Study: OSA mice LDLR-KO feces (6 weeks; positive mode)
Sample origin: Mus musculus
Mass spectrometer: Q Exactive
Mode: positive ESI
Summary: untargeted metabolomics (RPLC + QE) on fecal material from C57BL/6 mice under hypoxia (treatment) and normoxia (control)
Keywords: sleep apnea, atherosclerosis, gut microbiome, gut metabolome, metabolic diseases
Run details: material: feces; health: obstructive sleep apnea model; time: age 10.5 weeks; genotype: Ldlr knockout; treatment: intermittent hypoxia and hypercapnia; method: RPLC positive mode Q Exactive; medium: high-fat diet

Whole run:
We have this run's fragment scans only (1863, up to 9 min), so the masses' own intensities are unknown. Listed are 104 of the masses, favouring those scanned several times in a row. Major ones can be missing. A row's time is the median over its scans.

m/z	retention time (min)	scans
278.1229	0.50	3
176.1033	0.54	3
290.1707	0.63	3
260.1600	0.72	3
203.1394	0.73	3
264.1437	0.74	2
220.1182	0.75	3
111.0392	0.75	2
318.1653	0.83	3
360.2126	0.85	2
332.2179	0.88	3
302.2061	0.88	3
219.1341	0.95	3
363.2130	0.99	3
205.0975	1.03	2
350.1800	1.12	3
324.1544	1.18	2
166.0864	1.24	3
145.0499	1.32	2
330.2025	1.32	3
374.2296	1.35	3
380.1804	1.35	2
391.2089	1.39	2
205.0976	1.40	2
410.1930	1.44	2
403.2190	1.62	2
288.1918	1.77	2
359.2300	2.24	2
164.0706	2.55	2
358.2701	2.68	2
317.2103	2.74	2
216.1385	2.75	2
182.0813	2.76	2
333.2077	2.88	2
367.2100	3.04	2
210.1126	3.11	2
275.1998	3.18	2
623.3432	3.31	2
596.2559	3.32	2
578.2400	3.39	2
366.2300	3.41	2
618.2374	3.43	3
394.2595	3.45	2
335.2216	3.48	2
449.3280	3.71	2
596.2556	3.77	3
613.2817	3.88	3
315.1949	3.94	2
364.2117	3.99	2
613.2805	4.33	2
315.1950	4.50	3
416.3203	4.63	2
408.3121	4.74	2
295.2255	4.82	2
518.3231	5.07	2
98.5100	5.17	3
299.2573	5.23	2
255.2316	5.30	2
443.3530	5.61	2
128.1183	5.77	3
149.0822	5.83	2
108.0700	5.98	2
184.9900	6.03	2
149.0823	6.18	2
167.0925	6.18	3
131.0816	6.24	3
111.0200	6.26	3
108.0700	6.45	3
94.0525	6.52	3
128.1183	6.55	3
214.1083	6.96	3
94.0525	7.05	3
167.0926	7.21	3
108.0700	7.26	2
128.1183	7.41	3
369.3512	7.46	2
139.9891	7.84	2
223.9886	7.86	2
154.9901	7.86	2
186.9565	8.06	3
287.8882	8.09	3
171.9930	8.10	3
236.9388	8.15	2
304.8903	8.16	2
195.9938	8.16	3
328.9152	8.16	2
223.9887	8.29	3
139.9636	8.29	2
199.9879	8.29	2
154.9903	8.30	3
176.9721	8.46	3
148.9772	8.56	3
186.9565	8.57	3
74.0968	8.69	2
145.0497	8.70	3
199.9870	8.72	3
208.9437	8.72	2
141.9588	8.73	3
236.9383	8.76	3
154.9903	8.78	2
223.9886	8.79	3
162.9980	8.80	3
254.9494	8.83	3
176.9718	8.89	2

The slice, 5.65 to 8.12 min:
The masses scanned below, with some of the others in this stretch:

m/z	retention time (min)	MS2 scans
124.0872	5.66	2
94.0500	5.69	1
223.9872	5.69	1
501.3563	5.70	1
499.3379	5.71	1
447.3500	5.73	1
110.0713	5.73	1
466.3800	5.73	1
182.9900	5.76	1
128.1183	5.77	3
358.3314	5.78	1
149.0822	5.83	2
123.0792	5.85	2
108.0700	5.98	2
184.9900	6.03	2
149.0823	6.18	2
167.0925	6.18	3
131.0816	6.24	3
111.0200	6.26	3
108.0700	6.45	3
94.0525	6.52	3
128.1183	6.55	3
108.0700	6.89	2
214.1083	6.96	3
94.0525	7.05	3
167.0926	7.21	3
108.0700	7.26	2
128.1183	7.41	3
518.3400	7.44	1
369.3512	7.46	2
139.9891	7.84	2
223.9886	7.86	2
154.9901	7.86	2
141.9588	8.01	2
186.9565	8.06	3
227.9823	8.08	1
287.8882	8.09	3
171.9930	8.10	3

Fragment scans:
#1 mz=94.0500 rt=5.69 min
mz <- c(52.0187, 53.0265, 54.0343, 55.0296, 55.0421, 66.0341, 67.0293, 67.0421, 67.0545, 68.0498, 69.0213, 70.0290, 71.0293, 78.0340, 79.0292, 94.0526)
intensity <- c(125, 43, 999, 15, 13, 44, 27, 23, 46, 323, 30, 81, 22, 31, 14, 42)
No confident formula. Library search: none.

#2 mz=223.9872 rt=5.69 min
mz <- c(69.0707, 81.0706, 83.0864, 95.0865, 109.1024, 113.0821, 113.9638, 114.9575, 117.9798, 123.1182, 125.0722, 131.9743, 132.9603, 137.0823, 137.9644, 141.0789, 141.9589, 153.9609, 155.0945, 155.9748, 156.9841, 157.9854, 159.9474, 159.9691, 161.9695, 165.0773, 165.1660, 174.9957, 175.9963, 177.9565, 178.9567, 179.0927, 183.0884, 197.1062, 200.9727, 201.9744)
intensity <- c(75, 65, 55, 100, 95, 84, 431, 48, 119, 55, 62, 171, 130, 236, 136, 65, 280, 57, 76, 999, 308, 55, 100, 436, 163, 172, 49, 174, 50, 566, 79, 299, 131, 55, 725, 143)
Likely inorganic or metal-containing ion. Confidence 0.80.

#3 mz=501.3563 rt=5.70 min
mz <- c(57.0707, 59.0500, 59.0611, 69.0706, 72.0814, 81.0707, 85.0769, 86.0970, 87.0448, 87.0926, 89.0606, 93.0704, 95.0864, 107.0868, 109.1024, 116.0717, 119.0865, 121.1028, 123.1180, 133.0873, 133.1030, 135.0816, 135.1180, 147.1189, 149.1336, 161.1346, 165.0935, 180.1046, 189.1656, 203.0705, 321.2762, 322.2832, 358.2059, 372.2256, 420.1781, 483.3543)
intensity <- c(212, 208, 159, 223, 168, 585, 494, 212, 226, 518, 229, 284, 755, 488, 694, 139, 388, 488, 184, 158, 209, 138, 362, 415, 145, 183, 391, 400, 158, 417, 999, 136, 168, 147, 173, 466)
Fragments with one fitting formula: 149.1336 C11H17+, 135.1180 C10H15+, 135.0816 C9H11O+, 119.0865 C9H11+, 116.0717 C5H10NO2+, 95.0864 C7H11+, 93.0704 C7H9+, 89.0606 C4H9O2+, 87.0926 C4H11N2+, 87.0448 C4H7O2+, 86.0970 C5H12N+, 85.0769 C4H9N2+, 81.0707 C6H9+, 72.0814 C4H10N+, 69.0706 C5H9+, 59.0611 C2H7N2+, 59.0500 C3H7O+, 57.0707 C4H9+. No confident formula. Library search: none.

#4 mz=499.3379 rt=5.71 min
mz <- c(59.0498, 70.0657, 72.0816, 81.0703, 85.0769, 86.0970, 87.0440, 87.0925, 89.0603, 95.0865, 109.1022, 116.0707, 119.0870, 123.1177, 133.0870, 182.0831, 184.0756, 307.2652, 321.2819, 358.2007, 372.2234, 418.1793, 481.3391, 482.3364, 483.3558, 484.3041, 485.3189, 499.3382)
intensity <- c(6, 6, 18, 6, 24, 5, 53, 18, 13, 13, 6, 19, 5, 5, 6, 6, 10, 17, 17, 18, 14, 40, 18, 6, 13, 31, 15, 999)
Fragments with one fitting formula: 133.0870 C6H13O3+, 123.1177 C9H15+, 116.0707 C5H10NO2+, 109.1022 C8H13+, 95.0865 C7H11+, 89.0603 C4H9O2+, 87.0925 C4H11N2+, 87.0440 C4H7O2+, 86.0970 C5H12N+, 85.0769 C4H9N2+, 81.0703 C6H9+, 72.0816 C4H10N+, 70.0657 C4H8N+, 59.0498 C3H7O+. No confident formula. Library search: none.

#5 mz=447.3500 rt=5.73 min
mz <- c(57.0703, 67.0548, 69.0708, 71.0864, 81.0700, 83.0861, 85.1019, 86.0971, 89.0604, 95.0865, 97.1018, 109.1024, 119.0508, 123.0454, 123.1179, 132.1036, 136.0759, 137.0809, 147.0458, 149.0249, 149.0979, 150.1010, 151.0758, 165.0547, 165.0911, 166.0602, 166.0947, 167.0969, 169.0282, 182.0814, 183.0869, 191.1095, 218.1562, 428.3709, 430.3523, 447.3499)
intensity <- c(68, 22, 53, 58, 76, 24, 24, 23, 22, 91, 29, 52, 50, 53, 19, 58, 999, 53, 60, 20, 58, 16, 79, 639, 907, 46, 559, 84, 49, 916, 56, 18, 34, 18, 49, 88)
Tentative composition C28H47O4+. A better scan would help confirm this. Some main peaks are unassigned, so the spectrum may be mixed.

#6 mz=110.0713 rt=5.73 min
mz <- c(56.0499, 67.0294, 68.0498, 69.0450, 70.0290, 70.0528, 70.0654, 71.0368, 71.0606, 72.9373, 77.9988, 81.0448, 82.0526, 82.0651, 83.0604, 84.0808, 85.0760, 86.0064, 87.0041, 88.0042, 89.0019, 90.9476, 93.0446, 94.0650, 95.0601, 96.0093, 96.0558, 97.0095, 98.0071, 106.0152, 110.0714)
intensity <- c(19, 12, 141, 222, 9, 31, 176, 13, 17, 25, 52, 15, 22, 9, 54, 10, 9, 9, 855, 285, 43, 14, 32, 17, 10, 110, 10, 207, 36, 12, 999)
Ion formula C5H8N3+; adduct and structure open. A better scan would help confirm this.

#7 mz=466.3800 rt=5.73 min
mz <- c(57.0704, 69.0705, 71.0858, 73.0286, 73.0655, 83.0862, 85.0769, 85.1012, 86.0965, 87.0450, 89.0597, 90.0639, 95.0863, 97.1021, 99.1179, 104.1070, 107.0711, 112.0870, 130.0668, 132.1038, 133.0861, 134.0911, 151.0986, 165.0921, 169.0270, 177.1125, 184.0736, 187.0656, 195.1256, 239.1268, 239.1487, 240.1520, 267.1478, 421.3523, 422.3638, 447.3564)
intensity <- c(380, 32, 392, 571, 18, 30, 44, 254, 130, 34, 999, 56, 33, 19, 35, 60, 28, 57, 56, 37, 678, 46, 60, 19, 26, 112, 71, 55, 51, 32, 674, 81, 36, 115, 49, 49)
Fragments with one fitting formula: 104.1070 C5H14NO+, 89.0597 C4H9O2+, 86.0965 C5H12N+, 85.1012 C6H13+, 73.0286 C3H5O2+, 71.0858 C5H11+, 57.0704 C4H9+. No confident formula. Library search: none.

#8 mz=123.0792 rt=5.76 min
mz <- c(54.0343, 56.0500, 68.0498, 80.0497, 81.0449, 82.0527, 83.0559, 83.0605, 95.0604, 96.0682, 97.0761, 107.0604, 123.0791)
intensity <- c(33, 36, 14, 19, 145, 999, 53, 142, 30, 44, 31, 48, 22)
Fragments with one fitting formula: 83.0605 C4H7N2+, 81.0449 C4H5N2+. No confident formula. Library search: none.

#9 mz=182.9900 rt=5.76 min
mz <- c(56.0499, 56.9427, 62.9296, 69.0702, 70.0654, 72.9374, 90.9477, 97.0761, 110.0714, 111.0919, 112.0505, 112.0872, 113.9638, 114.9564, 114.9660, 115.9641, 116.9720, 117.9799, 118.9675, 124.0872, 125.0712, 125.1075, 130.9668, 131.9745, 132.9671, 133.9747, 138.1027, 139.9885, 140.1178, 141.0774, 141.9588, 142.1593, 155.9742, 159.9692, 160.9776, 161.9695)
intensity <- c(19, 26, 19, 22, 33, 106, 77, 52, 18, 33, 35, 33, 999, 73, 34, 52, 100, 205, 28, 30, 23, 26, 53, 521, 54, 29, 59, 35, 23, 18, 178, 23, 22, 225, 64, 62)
Likely inorganic or metal-containing ion. Confidence 0.80.

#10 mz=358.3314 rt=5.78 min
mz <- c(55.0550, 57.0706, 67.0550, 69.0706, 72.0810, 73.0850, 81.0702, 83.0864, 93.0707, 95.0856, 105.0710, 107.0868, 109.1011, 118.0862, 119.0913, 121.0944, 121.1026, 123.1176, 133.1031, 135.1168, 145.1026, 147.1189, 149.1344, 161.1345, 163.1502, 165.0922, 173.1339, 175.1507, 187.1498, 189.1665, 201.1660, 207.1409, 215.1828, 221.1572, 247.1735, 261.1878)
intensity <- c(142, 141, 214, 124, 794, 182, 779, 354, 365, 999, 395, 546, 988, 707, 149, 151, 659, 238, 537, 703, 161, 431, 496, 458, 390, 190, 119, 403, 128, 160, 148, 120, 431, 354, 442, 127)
Tentative composition C21H44NO3+. This spectrum alone may not be enough to confirm it.

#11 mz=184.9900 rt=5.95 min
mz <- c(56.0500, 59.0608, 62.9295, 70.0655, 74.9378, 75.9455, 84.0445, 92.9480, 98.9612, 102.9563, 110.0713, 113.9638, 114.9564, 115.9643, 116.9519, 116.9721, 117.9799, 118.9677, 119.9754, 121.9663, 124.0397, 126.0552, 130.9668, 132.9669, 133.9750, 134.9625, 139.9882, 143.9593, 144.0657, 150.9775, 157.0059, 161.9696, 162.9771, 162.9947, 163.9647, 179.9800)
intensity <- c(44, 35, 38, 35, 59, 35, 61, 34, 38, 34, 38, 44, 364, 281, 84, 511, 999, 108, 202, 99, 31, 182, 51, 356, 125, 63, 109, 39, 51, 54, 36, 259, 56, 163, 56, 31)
Likely inorganic or metal-containing ion. Confidence 0.80.

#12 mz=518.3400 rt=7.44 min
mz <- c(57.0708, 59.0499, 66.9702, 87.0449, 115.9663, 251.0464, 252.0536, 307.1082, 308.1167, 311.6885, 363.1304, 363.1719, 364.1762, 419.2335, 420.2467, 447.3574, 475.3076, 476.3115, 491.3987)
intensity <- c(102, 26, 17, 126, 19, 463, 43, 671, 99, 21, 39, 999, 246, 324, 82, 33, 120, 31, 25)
Tentative composition C30H49NO4P+. Confidence 0.70.
Peak formulas, by exact mass: 57.0708: C4H9+; 251.0464: C12H12O4P+; 307.1082: C16H20O4P+; 363.1719: C20H28O4P+; 419.2335: C24H36O4P+

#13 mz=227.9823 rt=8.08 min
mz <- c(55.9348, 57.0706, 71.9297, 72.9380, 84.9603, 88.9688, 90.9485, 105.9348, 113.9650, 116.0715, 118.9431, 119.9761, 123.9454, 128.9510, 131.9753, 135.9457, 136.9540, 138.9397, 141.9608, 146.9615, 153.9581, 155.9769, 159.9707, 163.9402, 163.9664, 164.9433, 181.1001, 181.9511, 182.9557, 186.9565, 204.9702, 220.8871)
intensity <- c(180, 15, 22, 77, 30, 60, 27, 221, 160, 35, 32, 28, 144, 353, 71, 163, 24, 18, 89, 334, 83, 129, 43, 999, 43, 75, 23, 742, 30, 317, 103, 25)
Likely inorganic or metal-containing ion. Confidence 0.80.

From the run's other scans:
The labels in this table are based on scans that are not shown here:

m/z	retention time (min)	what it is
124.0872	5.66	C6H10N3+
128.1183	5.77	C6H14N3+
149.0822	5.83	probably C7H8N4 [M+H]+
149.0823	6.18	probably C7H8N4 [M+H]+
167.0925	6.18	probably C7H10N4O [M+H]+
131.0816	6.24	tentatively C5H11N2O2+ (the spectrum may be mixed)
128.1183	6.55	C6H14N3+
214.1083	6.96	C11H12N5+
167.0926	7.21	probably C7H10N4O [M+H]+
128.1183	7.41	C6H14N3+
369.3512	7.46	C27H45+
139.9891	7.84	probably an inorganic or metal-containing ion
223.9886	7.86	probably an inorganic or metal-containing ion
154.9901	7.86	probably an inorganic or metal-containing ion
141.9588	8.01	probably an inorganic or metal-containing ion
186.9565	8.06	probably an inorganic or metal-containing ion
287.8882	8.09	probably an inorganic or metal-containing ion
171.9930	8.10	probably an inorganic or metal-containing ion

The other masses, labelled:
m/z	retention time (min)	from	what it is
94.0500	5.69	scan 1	no label
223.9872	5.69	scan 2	probably an inorganic or metal-containing ion
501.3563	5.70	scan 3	no label
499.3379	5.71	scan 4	no label
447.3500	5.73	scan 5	tentatively C28H47O4+ (the spectrum may be mixed)
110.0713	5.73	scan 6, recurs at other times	probably C5H8N3+ (perhaps background, or a peak's tail)
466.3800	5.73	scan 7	no label
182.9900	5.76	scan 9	probably an inorganic or metal-containing ion
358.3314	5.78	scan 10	tentatively C21H44NO3+
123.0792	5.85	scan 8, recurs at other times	no label (perhaps background, or a peak's tail)
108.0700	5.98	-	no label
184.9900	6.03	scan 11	probably an inorganic or metal-containing ion
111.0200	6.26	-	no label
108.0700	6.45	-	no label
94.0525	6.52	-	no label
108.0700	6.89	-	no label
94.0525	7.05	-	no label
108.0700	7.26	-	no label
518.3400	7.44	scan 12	tentatively C30H49NO4P+
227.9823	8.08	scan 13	probably an inorganic or metal-containing ion